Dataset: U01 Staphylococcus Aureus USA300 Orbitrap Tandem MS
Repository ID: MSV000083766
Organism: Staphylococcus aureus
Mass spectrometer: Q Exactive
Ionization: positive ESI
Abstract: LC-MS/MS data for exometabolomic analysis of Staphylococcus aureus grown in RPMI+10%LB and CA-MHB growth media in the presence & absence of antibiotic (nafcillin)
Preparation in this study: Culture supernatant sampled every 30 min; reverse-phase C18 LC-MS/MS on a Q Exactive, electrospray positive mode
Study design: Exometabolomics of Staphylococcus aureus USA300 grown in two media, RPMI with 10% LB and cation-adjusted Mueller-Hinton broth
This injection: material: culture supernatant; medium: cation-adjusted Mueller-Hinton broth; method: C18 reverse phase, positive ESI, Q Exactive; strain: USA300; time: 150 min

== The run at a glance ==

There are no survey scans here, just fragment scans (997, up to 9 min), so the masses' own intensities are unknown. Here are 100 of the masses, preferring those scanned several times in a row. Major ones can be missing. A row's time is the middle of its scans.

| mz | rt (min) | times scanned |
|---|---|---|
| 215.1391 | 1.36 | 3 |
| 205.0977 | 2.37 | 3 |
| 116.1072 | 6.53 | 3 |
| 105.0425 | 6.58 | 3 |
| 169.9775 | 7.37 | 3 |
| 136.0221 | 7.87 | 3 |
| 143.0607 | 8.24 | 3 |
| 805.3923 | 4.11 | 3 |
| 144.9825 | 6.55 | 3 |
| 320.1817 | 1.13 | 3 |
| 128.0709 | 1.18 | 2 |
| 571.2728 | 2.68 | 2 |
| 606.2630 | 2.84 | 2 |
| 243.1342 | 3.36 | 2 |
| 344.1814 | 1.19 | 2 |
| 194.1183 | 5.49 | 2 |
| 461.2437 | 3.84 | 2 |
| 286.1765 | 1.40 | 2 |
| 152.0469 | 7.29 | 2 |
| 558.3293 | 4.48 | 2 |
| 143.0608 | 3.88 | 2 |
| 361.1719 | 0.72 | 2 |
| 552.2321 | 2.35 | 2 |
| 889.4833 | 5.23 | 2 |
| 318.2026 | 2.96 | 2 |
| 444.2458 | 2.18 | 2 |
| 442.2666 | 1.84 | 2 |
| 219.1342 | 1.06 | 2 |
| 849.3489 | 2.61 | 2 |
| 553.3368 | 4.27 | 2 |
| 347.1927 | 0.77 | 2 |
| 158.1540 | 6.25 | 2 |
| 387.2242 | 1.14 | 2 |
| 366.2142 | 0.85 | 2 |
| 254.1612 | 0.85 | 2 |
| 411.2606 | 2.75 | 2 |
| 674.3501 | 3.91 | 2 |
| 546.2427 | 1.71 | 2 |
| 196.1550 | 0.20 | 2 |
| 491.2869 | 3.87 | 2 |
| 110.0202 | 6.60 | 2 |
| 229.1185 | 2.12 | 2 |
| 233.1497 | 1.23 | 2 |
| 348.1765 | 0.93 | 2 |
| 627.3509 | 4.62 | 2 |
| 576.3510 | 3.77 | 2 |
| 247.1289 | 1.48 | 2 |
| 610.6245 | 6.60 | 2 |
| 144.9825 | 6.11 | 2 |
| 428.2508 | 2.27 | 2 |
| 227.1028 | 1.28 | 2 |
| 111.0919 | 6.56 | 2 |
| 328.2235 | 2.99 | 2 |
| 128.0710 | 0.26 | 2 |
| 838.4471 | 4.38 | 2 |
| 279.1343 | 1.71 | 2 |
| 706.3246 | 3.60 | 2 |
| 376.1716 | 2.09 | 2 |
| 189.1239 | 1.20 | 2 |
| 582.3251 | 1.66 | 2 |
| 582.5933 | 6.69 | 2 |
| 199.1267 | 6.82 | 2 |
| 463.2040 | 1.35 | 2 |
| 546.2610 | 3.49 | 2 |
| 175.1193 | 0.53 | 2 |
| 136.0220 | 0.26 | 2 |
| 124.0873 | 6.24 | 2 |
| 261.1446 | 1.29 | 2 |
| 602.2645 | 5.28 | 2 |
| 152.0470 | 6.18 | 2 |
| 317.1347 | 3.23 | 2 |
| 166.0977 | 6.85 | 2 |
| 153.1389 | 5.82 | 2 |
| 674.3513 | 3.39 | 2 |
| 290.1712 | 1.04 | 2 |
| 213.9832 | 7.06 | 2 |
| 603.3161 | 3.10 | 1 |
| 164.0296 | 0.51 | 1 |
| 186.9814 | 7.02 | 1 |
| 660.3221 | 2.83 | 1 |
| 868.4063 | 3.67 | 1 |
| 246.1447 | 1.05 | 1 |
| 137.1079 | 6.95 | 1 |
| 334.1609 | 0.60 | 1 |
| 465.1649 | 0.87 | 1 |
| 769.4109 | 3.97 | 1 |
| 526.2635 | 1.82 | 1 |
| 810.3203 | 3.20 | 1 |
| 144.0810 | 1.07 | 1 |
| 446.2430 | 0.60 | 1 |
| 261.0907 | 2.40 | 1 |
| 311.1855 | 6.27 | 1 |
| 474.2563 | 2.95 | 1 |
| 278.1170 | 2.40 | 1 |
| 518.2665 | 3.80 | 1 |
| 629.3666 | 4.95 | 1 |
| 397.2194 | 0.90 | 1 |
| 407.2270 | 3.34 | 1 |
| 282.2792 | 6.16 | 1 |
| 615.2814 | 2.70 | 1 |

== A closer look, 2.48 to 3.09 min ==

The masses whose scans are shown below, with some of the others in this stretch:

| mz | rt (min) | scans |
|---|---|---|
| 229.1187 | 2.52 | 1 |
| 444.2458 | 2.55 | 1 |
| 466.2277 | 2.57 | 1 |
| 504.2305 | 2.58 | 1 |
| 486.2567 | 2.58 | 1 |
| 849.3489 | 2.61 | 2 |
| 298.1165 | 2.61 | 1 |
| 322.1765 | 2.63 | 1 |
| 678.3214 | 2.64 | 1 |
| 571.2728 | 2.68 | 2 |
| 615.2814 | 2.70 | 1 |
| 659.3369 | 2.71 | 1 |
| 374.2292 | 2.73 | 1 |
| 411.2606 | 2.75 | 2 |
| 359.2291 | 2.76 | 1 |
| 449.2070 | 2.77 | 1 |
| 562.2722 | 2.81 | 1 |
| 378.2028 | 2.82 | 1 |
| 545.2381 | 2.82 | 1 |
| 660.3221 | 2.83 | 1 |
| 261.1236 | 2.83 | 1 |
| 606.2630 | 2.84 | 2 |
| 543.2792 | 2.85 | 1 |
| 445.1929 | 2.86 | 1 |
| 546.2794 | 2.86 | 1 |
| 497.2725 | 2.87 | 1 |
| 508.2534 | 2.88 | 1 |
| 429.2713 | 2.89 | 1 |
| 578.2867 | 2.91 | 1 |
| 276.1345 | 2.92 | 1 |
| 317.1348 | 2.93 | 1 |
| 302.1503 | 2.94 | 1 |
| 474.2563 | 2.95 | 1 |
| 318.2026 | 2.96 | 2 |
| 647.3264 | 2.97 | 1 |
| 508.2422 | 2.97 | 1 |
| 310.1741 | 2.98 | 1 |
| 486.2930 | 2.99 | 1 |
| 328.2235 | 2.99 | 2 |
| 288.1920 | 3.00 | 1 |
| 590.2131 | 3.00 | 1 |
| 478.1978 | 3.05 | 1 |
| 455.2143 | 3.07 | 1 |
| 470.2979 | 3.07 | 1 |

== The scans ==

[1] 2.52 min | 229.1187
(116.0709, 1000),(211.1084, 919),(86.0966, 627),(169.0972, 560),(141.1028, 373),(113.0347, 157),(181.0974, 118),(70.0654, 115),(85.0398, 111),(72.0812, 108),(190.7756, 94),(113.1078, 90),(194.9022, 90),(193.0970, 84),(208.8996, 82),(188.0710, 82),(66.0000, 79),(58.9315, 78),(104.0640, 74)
The ion is C10H17N2O4+.
Assigned peaks:
- m/z 70.0654 C4H8N+ loss of C6H9NO4
- m/z 72.0812 C4H10N+ loss of C6H7NO4
- m/z 85.0398 C3H5N2O+ loss of C7H12O3
- m/z 86.0966 C5H12N+ loss of C5H5NO4
- m/z 113.0347 C4H5N2O2+ loss of C6H12O2
- m/z 113.1078 C6H13N2+ loss of C4H4O4
- m/z 116.0709 C5H10NO2+ loss of C5H7NO2
- m/z 141.1028 C7H13N2O+ loss of C3H4O3
- m/z 169.0972 C8H13N2O2+ loss of C2H4O2
- m/z 181.0974 C9H13N2O2+ loss of CH4O2
- m/z 193.0970 C10H13N2O2+ loss of 2 H2O
- m/z 211.1084 C10H15N2O3+ loss of H2O

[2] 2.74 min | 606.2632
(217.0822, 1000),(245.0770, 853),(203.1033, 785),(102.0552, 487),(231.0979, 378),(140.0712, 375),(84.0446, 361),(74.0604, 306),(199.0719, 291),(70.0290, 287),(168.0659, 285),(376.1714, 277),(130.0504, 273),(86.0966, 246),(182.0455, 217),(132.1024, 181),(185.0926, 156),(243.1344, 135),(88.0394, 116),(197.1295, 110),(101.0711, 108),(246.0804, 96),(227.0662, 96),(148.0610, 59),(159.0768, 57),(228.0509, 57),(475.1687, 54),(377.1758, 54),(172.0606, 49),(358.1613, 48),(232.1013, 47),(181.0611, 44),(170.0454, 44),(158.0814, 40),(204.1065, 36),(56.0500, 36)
C24H40N5O13+; most likely C24H39N5O13 as [M+H]+. No structure assigned.
Assigned peaks:
- m/z 70.0290 C3H4NO+
- m/z 74.0604 C3H8NO+
- m/z 84.0446 C4H6NO+
- m/z 86.0966 C5H12N+
- m/z 88.0394 C3H6NO2+
- m/z 101.0711 C4H9N2O+
- m/z 102.0552 C4H8NO2+
- m/z 130.0504 C5H8NO3+
- m/z 132.1024 C6H14NO2+
- m/z 140.0712 C7H10NO2+
- m/z 148.0610 C5H10NO4+
- m/z 159.0768 C6H11N2O3+
- m/z 168.0659 C8H10NO3+
- m/z 170.0454 C7H8NO4+
- m/z 172.0606 C7H10NO4+
- m/z 181.0611 C8H9N2O3+
- m/z 182.0455 C8H8NO4+
- m/z 185.0926 C8H13N2O3+
- m/z 197.1295 C10H17N2O2+
- m/z 199.0719 C8H11N2O4+
- m/z 203.1033 C8H15N2O4+
- m/z 217.0822 C8H13N2O5+
- m/z 227.0662 C9H11N2O5+
- m/z 228.0509 C9H10NO6+
- m/z 231.0979 C9H15N2O5+
- m/z 243.1344 C11H19N2O4+
- m/z 245.0770 C9H13N2O6+
- m/z 358.1613 C15H24N3O7+
- m/z 376.1714 C15H26N3O8+
- m/z 475.1687 C18H27N4O11+ loss of C6H13NO2

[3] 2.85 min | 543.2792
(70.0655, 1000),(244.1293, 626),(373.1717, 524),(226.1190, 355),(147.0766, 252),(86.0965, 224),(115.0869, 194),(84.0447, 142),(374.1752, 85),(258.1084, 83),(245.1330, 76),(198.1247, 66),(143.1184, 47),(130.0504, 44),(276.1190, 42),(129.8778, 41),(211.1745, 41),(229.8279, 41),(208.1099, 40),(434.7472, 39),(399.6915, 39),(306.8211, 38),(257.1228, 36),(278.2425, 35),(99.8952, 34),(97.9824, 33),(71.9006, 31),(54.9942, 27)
C23H39N6O9+; most likely C23H38N6O9 as [M+H]+. No structure assigned.
Assigned peaks:
- m/z 70.0655 C4H8N+
- m/z 84.0447 C4H6NO+
- m/z 86.0965 C5H12N+
- m/z 115.0869 C5H11N2O+
- m/z 130.0504 C5H8NO3+
- m/z 143.1184 C7H15N2O+
- m/z 147.0766 C5H11N2O3+
- m/z 198.1247 C9H16N3O2+
- m/z 226.1190 C10H16N3O3+
- m/z 244.1293 C10H18N3O4+
- m/z 258.1084 C10H16N3O5+
- m/z 276.1190 C10H18N3O6+
- m/z 373.1717 C15H25N4O7+ loss of C8H14N2O2
Candidates for C23H38N6O9 [M+H]+, with the chance of each:
- CCC(C)C(NC(=O)CN)C(=O)N1CCCC1C(=O)NC(CCC(N)=O)C(=O)NC(CCC(=O)O)C(=O)O (in silico): 0.10
- CC(C)CC(NC(=O)CN)C(=O)N1CCCC1C(=O)NC(CCC(N)=O)C(=O)NC(CCC(=O)O)C(=O)O (in silico): 0.07
- something else: 0.83

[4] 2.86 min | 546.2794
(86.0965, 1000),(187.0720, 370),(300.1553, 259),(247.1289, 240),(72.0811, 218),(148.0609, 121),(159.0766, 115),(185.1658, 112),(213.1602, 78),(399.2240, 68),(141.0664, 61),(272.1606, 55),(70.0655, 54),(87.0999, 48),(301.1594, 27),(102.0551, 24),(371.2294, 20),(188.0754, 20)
C23H40N5O10+; most likely C23H39N5O10 as [M+H]+. No structure assigned. Class: Carboxylic acids and derivatives.
Assigned peaks:
- m/z 70.0655 C4H8N+
- m/z 72.0811 C4H10N+
- m/z 86.0965 C5H12N+
- m/z 141.0664 C6H9N2O2+
- m/z 148.0609 C5H10NO4+
- m/z 159.0766 C6H11N2O3+
- m/z 185.1658 C10H21N2O+
- m/z 187.0720 C7H11N2O4+
- m/z 213.1602 C11H21N2O2+
- m/z 247.1289 C10H19N2O5+
- m/z 272.1606 C12H22N3O4+
- m/z 300.1553 C13H22N3O5+
Candidates for C23H39N5O10 [M+H]+, with the chance of each:
- CCC(C)C(NC(=O)C(CCC(=O)O)NC(=O)CN)C(=O)NC(C(=O)NC(CCC(=O)O)C(=O)O)C(C)C (in silico): 0.13
- something else: 0.87

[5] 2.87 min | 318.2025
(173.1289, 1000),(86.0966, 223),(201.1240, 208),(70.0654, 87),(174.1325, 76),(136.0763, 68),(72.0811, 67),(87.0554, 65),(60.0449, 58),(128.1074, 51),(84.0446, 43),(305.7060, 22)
C14H28N3O5+; most likely C14H27N3O5 as [M+H]+. No structure assigned. Class: Carboxylic acids and derivatives.
Assigned peaks:
- m/z 60.0449 C2H6NO+
- m/z 70.0654 C4H8N+
- m/z 72.0811 C4H10N+
- m/z 84.0446 C4H6NO+
- m/z 86.0966 C5H12N+
- m/z 87.0554 C3H7N2O+
- m/z 128.1074 C7H14NO+ loss of C7H14N2O4
- m/z 136.0763 C8H10NO+
- m/z 173.1289 C8H17N2O2+ loss of C6H11NO3
- m/z 201.1240 C9H17N2O3+ loss of C5H11NO2
Candidates for C14H27N3O5 [M+H]+, with the chance of each:
- Ser-Ile-Val, CCC(C)C(NC(=O)C(N)CO)C(=O)NC(C(=O)O)C(C)C: 0.35
- Ser-Leu-Val, CC(C)CC(NC(=O)C(N)CO)C(=O)NC(C(=O)O)C(C)C: 0.11
- something else: 0.54

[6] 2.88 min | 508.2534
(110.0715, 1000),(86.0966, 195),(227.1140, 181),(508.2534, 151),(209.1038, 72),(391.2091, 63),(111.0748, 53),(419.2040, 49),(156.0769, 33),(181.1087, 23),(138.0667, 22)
C22H34N7O7+; most likely C22H33N7O7 as [M+H]+. No structure assigned. Class: Polypeptides.
Assigned peaks:
- m/z 86.0966 C5H12N+
- m/z 110.0715 C5H8N3+
- m/z 209.1038 C9H13N4O2+
- m/z 391.2091 C18H27N6O4+ loss of C4H7NO3
- m/z 419.2040 C19H27N6O5+ loss of C3H7NO2
- m/z 508.2534 C22H34N7O7+ precursor
Candidates for C22H33N7O7 [M+H]+, with the chance of each:
- CCC(C)C(NC(=O)CNC(=O)C1CCC(=O)N1)C(=O)NC(Cc1cnc[nH]1)C(=O)NC(C)C(=O)O (in silico): 0.21
- something else: 0.79

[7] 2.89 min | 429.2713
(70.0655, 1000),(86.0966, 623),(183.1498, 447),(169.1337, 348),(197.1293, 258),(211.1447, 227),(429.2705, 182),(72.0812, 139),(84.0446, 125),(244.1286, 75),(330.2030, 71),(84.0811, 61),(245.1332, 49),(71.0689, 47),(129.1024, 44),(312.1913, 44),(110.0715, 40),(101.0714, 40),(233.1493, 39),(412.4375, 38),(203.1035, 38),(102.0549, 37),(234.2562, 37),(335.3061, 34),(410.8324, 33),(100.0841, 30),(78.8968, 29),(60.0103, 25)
C20H37N4O6+; most likely C20H36N4O6 as [M+H]+. No structure assigned. Class: Polypeptides.
Assigned peaks:
- m/z 70.0655 C4H8N+
- m/z 72.0812 C4H10N+
- m/z 84.0446 C4H6NO+
- m/z 84.0811 C5H10N+
- m/z 86.0966 C5H12N+
- m/z 110.0715 C5H8N3+
- m/z 129.1024 C6H13N2O+
- m/z 169.1337 C9H17N2O+
- m/z 183.1498 C10H19N2O+
- m/z 197.1293 C10H17N2O2+
- m/z 211.1447 C11H19N2O2+
- m/z 312.1913 C15H26N3O4+ loss of C5H11NO2
- m/z 330.2030 C15H28N3O5+ loss of C5H9NO
- m/z 429.2705 C20H37N4O6+ precursor
Candidates for C20H36N4O6 [M+H]+, with the chance of each:
- CCC(C)C(NC(=O)C1CCCN1C(=O)C(N)C(C)C)C(=O)NC(C(=O)O)C(C)O (in silico): 0.08
- CC(C)CC(NC(=O)C1CCCN1C(=O)C(N)C(C)C)C(=O)NC(C(=O)O)C(C)O (in silico): 0.04
- something else: 0.88

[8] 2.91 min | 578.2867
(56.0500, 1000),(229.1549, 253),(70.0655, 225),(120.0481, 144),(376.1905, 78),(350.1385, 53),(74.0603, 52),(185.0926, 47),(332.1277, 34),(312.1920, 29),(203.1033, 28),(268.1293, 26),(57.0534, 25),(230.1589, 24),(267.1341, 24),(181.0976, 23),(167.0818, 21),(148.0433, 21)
C24H44N5O9S+; most likely C24H43N5O9S as [M+H]+. No structure assigned.
Assigned peaks:
- m/z 56.0500 C3H6N+
- m/z 70.0655 C4H8N+
- m/z 74.0603 C3H8NO+
- m/z 120.0481 C4H10NOS+
- m/z 185.0926 C8H13N2O3+
- m/z 229.1549 C11H21N2O3+
- m/z 350.1385 C13H24N3O6S+
- m/z 376.1905 C16H30N3O5S+
Candidates for C24H43N5O9S [M+H]+, with the chance of each:
- CC(C)CC(NC(=O)C1CCCN1C(=O)C(CCS(C)=O)NC(=O)C(NC(=O)C(N)C(C)O)C(C)O)C(=O)O (in silico): 0.10
- CCC(C)C(NC(=O)C1CCCN1C(=O)C(CCS(C)=O)NC(=O)C(NC(=O)C(N)C(C)O)C(C)O)C(=O)O (in silico): 0.03
- something else: 0.87

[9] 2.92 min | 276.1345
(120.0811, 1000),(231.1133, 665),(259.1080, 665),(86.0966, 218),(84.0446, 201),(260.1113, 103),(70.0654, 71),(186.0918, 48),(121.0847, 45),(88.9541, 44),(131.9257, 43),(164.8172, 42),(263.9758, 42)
The ion is C14H18N3O3+. Class: Carboxylic acids and derivatives.
Assigned peaks:
- m/z 70.0654 C4H8N+
- m/z 84.0446 C4H6NO+ loss of C10H12N2O2
- m/z 86.0966 C5H12N+ loss of C9H6N2O3
- m/z 120.0811 C8H10N+ loss of C6H8N2O3
- m/z 186.0918 C12H12NO+ loss of C2H6N2O2
- m/z 231.1133 C13H15N2O2+ loss of CH3NO
- m/z 259.1080 C14H15N2O3+ loss of NH3

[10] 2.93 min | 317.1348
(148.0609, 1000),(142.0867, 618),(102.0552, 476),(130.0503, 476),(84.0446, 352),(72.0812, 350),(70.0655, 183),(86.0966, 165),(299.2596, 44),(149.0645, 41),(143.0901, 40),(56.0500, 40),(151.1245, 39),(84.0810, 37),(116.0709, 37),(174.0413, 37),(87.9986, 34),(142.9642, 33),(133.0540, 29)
C13H21N2O7+; most likely C13H20N2O7 as [M+H]+. No structure assigned. Class: Carboxylic acids and derivatives.
Assigned peaks:
- m/z 70.0655 C4H8N+
- m/z 72.0812 C4H10N+
- m/z 84.0446 C4H6NO+
- m/z 86.0966 C5H12N+
- m/z 102.0552 C4H8NO2+
- m/z 130.0503 C5H8NO3+ loss of C8H13NO4
- m/z 142.0867 C7H12NO2+ loss of C6H9NO5
- m/z 148.0609 C5H10NO4+ loss of C8H11NO3
Candidates for C13H20N2O7 [M+H]+, with the chance of each:
- CC(=O)C(=O)NC(C(=O)NC(CCC(=O)O)C(=O)O)C(C)C (in silico): 0.12
- something else: 0.88

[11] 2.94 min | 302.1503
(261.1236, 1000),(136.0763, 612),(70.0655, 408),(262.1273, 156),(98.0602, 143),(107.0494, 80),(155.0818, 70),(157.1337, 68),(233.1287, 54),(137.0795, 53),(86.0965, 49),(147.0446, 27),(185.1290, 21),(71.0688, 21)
Ion formula probably C16H20N3O3+.
Assigned peaks:
- m/z 70.0655 C4H8N+
- m/z 86.0965 C5H12N+
- m/z 98.0602 C5H8NO+
- m/z 107.0494 C7H7O+ loss of C9H13N3O2
- m/z 136.0763 C8H10NO+ loss of C8H10N2O2
- m/z 155.0818 C7H11N2O2+ loss of C9H9NO
- m/z 233.1287 C13H17N2O2+ loss of C3H3NO
- m/z 261.1236 C14H17N2O3+ loss of C2H3N

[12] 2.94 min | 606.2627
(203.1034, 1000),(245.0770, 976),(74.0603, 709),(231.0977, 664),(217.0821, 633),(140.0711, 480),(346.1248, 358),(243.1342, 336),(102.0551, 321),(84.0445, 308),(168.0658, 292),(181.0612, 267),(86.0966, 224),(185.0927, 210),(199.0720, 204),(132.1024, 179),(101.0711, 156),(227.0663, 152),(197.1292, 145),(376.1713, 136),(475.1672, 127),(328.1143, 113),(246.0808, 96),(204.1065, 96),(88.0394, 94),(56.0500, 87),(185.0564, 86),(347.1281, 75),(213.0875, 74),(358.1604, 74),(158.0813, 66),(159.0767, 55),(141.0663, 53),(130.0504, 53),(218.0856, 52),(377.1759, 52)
C24H40N5O13+; most likely C24H39N5O13 as [M+H]+. No structure assigned. Class: Carboxylic acids and derivatives.
Assigned peaks:
- m/z 56.0500 C3H6N+
- m/z 74.0603 C3H8NO+
- m/z 84.0445 C4H6NO+
- m/z 86.0966 C5H12N+
- m/z 88.0394 C3H6NO2+
- m/z 101.0711 C4H9N2O+
- m/z 102.0551 C4H8NO2+
- m/z 130.0504 C5H8NO3+
- m/z 132.1024 C6H14NO2+
- m/z 140.0711 C7H10NO2+
- m/z 141.0663 C6H9N2O2+
- m/z 158.0813 C7H12NO3+
- m/z 159.0767 C6H11N2O3+
- m/z 168.0658 C8H10NO3+
- m/z 181.0612 C8H9N2O3+
- m/z 185.0564 C7H9N2O4+
- m/z 185.0927 C8H13N2O3+
- m/z 197.1292 C10H17N2O2+
- m/z 199.0720 C8H11N2O4+
- m/z 203.1034 C8H15N2O4+
- m/z 213.0875 C9H13N2O4+
- m/z 217.0821 C8H13N2O5+
- m/z 227.0663 C9H11N2O5+
- m/z 231.0977 C9H15N2O5+
- m/z 243.1342 C11H19N2O4+
- m/z 245.0770 C9H13N2O6+
- m/z 328.1143 C13H18N3O7+
- m/z 346.1248 C13H20N3O8+
- m/z 358.1604 C15H24N3O7+
- m/z 376.1713 C15H26N3O8+
- m/z 475.1672 C18H27N4O11+ loss of C6H13NO2

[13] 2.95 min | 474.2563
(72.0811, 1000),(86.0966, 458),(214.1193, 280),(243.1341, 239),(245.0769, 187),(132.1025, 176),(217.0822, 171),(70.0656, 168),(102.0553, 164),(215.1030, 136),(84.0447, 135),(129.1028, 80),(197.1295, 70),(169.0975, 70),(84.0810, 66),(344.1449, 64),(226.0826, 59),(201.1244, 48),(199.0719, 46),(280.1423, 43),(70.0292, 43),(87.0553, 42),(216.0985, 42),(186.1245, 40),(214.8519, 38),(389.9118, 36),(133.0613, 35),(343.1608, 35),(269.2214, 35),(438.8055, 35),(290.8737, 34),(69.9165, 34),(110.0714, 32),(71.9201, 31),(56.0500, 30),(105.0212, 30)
C20H36N5O8+; most likely C20H35N5O8 as [M+H]+. No structure assigned.
Assigned peaks:
- m/z 70.0292 C3H4NO+
- m/z 70.0656 C4H8N+
- m/z 72.0811 C4H10N+
- m/z 84.0447 C4H6NO+
- m/z 84.0810 C5H10N+
- m/z 86.0966 C5H12N+
- m/z 87.0553 C3H7N2O+
- m/z 102.0553 C4H8NO2+
- m/z 129.1028 C6H13N2O+
- m/z 132.1025 C6H14NO2+
- m/z 169.0975 C8H13N2O2+
- m/z 197.1295 C10H17N2O2+
- m/z 199.0719 C8H11N2O4+
- m/z 201.1244 C9H17N2O3+
- m/z 214.1193 C9H16N3O3+
- m/z 215.1030 C9H15N2O4+
- m/z 216.0985 C8H14N3O4+
- m/z 217.0822 C8H13N2O5+
- m/z 226.0826 C9H12N3O4+
- m/z 243.1341 C11H19N2O4+
- m/z 245.0769 C9H13N2O6+
- m/z 344.1449 C14H22N3O7+ loss of C6H14N2O

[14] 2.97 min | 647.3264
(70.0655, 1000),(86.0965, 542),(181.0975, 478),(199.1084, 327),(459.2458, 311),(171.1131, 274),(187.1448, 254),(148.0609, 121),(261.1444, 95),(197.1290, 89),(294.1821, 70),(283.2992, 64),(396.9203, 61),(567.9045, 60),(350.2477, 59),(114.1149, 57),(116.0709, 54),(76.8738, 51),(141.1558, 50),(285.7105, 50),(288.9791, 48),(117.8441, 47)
C27H47N6O12+; most likely C27H46N6O12 as [M+H]+. No structure assigned. Class: Polypeptides.
Assigned peaks:
- m/z 70.0655 C4H8N+
- m/z 86.0965 C5H12N+
- m/z 116.0709 C5H10NO2+
- m/z 148.0609 C5H10NO4+
- m/z 171.1131 C8H15N2O2+
- m/z 181.0975 C9H13N2O2+
- m/z 187.1448 C9H19N2O2+
- m/z 197.1290 C10H17N2O2+
- m/z 199.1084 C9H15N2O3+
- m/z 261.1444 C11H21N2O5+
- m/z 283.2992 C19H39O+
- m/z 294.1821 C15H24N3O3+
- m/z 350.2477 C24H32NO+

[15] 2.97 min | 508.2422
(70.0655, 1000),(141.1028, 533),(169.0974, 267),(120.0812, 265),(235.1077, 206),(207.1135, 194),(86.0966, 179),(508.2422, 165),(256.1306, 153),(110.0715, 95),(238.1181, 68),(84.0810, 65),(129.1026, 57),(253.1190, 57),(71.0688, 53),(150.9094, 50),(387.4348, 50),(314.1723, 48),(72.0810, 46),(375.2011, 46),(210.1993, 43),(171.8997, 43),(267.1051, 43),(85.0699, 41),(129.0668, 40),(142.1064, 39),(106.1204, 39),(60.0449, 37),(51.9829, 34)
C23H34N5O8+; most likely C23H33N5O8 as [M+H]+. No structure assigned. Class: Polypeptides.
Assigned peaks:
- m/z 70.0655 C4H8N+
- m/z 72.0810 C4H10N+
- m/z 84.0810 C5H10N+
- m/z 86.0966 C5H12N+
- m/z 110.0715 C5H8N3+
- m/z 120.0812 C8H10N+
- m/z 129.0668 C5H9N2O2+
- m/z 129.1026 C6H13N2O+
- m/z 141.1028 C7H13N2O+
- m/z 169.0974 C8H13N2O2+
- m/z 207.1135 C11H15N2O2+
- m/z 235.1077 C12H15N2O3+
- m/z 253.1190 C12H17N2O4+
- m/z 256.1306 C11H18N3O4+
- m/z 314.1723 C14H24N3O5+ loss of C9H10N2O3
- m/z 508.2422 C23H34N5O8+ precursor
Candidates for C23H33N5O8 [M+H]+, with the chance of each:
- CC(N)C(=O)N1CCCC1C(=O)NC(CO)C(=O)NC(Cc1ccccc1)C(=O)NC(CO)C(=O)O (in silico): 0.20
- something else: 0.80

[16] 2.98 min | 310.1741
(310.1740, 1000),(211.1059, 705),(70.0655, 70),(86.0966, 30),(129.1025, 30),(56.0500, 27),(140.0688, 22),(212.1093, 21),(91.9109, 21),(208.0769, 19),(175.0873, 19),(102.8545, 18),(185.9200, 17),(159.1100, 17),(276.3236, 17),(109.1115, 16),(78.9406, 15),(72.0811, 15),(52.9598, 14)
C13H25N3NaO4+; most likely C13H25N3O4 as [M+Na]+. No structure assigned. Class: Polypeptides.
Assigned peaks:
- m/z 70.0655 C4H8N+
- m/z 86.0966 C5H12N+
- m/z 129.1025 C6H13N2O+ loss of C7H12NNaO3
- m/z 211.1059 C8H16N2NaO3+ loss of C5H9NO
- m/z 310.1740 C13H25N3NaO4+ precursor

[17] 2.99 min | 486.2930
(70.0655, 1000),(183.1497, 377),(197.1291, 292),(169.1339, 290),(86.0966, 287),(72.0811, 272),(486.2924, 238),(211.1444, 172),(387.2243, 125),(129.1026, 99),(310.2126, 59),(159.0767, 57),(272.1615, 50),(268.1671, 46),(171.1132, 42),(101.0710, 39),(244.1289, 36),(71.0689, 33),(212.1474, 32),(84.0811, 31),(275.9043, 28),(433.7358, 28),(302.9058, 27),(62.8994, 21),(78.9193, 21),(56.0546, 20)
C22H40N5O7+; most likely C22H39N5O7 as [M+H]+. No structure assigned.
Assigned peaks:
- m/z 70.0655 C4H8N+
- m/z 72.0811 C4H10N+
- m/z 86.0966 C5H12N+
- m/z 129.1026 C6H13N2O+
- m/z 159.0767 C6H11N2O3+
- m/z 169.1339 C9H17N2O+
- m/z 171.1132 C8H15N2O2+
- m/z 183.1497 C10H19N2O+
- m/z 197.1291 C10H17N2O2+
- m/z 211.1444 C11H19N2O2+
- m/z 268.1671 C13H22N3O3+
- m/z 272.1615 C12H22N3O4+
- m/z 310.2126 C16H28N3O3+ loss of C6H12N2O4
- m/z 387.2243 C17H31N4O6+ loss of C5H9NO
- m/z 486.2924 C22H40N5O7+ precursor
Candidates for C22H39N5O7 [M+H]+, with the chance of each:
- CC(C)CC(NC(=O)C1CCCN1C(=O)C(N)C(C)C)C(=O)NCC(=O)NC(C(=O)O)C(C)O (in silico): 0.12
- something else: 0.88

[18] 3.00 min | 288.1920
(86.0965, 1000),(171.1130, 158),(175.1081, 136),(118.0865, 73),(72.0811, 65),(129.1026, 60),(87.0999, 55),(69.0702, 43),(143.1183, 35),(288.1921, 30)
Elutes with scan 16, and the two masses fit one molecule, C13H25N3O4, as [M+Na]+ there and [M+H]+ here. [M+H]+ of C13H25N3O4; a weak lead is Ile-Gly-Val, CCC(C)C(N)C(=O)NCC(=O)NC(C(=O)O)C(C)C or something close to it. Class: Polypeptides.
Assigned peaks:
- m/z 69.0702 C5H9+
- m/z 72.0811 C4H10N+
- m/z 86.0965 C5H12N+
- m/z 118.0865 C5H12NO2+ loss of C8H14N2O2
- m/z 129.1026 C6H13N2O+ loss of C7H13NO3
- m/z 171.1130 C8H15N2O2+ loss of C5H11NO2
- m/z 175.1081 C7H15N2O3+ loss of C6H11NO
- m/z 288.1921 C13H26N3O4+ precursor
Candidates for C13H25N3O4 [M+H]+, with the chance of each:
- Ile-Gly-Val, CCC(C)C(N)C(=O)NCC(=O)NC(C(=O)O)C(C)C: 0.35
- Leu-Gly-Val, CC(C)CC(N)C(=O)NCC(=O)NC(C(=O)O)C(C)C: 0.06
- something else: 0.59

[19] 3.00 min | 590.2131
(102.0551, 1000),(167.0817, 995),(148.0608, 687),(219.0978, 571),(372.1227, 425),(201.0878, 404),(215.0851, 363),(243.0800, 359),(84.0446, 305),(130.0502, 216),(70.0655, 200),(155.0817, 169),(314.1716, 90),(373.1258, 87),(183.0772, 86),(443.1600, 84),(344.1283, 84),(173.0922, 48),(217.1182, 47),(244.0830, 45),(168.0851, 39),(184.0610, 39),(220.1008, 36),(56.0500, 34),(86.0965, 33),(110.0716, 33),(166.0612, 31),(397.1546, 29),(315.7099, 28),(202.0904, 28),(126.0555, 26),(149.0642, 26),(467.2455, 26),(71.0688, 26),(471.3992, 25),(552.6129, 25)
C23H36N5O11S+; most likely C23H35N5O11S as [M+H]+. No structure assigned. Class: Polypeptides.
Assigned peaks:
- m/z 70.0655 C4H8N+
- m/z 84.0446 C4H6NO+
- m/z 102.0551 C4H8NO2+
- m/z 130.0502 C5H8NO3+
- m/z 148.0608 C5H10NO4+
- m/z 155.0817 C7H11N2O2+
- m/z 167.0817 C8H11N2O2+
- m/z 173.0922 C7H13N2O3+
- m/z 183.0772 C8H11N2O3+
- m/z 201.0878 C8H13N2O4+
- m/z 217.1182 C9H17N2O4+
- m/z 219.0978 C8H15N2O5+
- m/z 314.1716 C14H24N3O5+
- m/z 372.1227 C15H22N3O6S+
Candidates for C23H35N5O11S [M+H]+, with the chance of each:
- CSCCC(NC(=O)C1CCC(=O)N1)C(=O)NC(CCC(=O)O)C(=O)NC(C)C(=O)NC(CCC(=O)O)C(=O)O (in silico): 0.23
- something else: 0.77

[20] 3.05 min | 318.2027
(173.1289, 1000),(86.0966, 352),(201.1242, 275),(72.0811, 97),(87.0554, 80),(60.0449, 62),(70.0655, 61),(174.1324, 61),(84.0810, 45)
C14H28N3O5+; most likely C14H27N3O5 as [M+H]+. No structure assigned.
Assigned peaks:
- m/z 60.0449 C2H6NO+
- m/z 70.0655 C4H8N+
- m/z 72.0811 C4H10N+
- m/z 84.0810 C5H10N+
- m/z 86.0966 C5H12N+
- m/z 87.0554 C3H7N2O+
- m/z 173.1289 C8H17N2O2+ loss of C6H11NO3
- m/z 201.1242 C9H17N2O3+ loss of C5H11NO2
Candidates for C14H27N3O5 [M+H]+, with the chance of each:
- Ser-Ile-Val, CCC(C)C(NC(=O)C(N)CO)C(=O)NC(C(=O)O)C(C)C: 0.35
- Ser-Leu-Val, CC(C)CC(NC(=O)C(N)CO)C(=O)NC(C(=O)O)C(C)C: 0.11
- something else: 0.54

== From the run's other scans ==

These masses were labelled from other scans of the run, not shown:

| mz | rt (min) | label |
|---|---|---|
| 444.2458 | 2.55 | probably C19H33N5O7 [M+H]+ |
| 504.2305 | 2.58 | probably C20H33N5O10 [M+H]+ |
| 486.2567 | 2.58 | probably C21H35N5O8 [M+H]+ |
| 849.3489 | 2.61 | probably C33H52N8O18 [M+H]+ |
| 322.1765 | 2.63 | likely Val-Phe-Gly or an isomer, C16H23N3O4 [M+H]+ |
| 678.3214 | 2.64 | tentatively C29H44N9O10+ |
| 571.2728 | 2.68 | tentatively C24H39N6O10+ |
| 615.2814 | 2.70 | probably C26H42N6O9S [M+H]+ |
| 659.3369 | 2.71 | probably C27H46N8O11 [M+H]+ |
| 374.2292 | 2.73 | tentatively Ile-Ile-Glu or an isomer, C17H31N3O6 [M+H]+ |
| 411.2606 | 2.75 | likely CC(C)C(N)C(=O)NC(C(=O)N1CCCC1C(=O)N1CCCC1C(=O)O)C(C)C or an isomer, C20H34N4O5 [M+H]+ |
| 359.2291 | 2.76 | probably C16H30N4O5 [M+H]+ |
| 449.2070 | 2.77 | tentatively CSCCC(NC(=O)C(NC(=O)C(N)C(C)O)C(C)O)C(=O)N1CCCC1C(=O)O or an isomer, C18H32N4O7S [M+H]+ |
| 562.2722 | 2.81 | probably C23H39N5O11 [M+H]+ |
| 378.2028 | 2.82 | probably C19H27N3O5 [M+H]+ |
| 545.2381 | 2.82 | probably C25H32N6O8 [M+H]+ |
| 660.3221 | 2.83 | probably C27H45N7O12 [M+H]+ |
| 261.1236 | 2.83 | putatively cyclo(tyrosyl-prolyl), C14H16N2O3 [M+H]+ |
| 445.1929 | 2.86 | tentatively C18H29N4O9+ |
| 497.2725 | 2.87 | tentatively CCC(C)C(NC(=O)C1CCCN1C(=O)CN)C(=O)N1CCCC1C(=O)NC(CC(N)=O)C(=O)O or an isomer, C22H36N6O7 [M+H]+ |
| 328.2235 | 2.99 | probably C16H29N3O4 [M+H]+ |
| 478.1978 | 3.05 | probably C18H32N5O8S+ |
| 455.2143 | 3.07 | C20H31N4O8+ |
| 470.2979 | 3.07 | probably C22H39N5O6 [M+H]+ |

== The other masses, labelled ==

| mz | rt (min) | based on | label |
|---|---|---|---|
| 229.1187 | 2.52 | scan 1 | C10H17N2O4+ |
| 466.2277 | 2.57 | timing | probably [M+Na]+ of the molecule that gives 444.2458 (C19H33N5O7) |
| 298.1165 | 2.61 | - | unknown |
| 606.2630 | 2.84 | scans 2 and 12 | probably C24H39N5O13 [M+H]+ |
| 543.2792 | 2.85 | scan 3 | probably C23H38N6O9 [M+H]+ |
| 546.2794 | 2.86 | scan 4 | probably C23H39N5O10 [M+H]+ |
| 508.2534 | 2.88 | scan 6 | probably C22H33N7O7 [M+H]+ |
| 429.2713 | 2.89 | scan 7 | probably C20H36N4O6 [M+H]+ |
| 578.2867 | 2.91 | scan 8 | probably C24H43N5O9S [M+H]+ |
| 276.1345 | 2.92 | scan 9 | C14H18N3O3+ |
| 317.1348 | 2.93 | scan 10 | probably C13H20N2O7 [M+H]+ |
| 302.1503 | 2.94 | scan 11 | tentatively C16H20N3O3+ |
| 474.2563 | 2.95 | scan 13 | probably C20H35N5O8 [M+H]+ |
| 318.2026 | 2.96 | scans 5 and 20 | probably C14H27N3O5 [M+H]+ |
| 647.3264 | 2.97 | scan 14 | probably C27H46N6O12 [M+H]+ |
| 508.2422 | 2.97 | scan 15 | probably C23H33N5O8 [M+H]+ |
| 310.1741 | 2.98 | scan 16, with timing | probably [M+Na]+ of the molecule that gives 288.1920 (tentatively Ile-Gly-Val or an isomer) |
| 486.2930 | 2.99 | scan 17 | probably C22H39N5O7 [M+H]+ |
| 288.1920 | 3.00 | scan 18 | tentatively Ile-Gly-Val or an isomer, C13H25N3O4 [M+H]+ |
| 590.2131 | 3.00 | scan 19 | probably C23H35N5O11S [M+H]+ |

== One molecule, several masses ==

- At 2.55 min, 2 masses probably come from one molecule, C19H33N5O7: 444.2458 [M+H]+ and 466.2277 [M+Na]+.
- At 3.00 min, 2 masses probably come from one molecule, tentatively Ile-Gly-Val or an isomer (C13H25N3O4): 288.1920 [M+H]+ and 310.1741 [M+Na]+.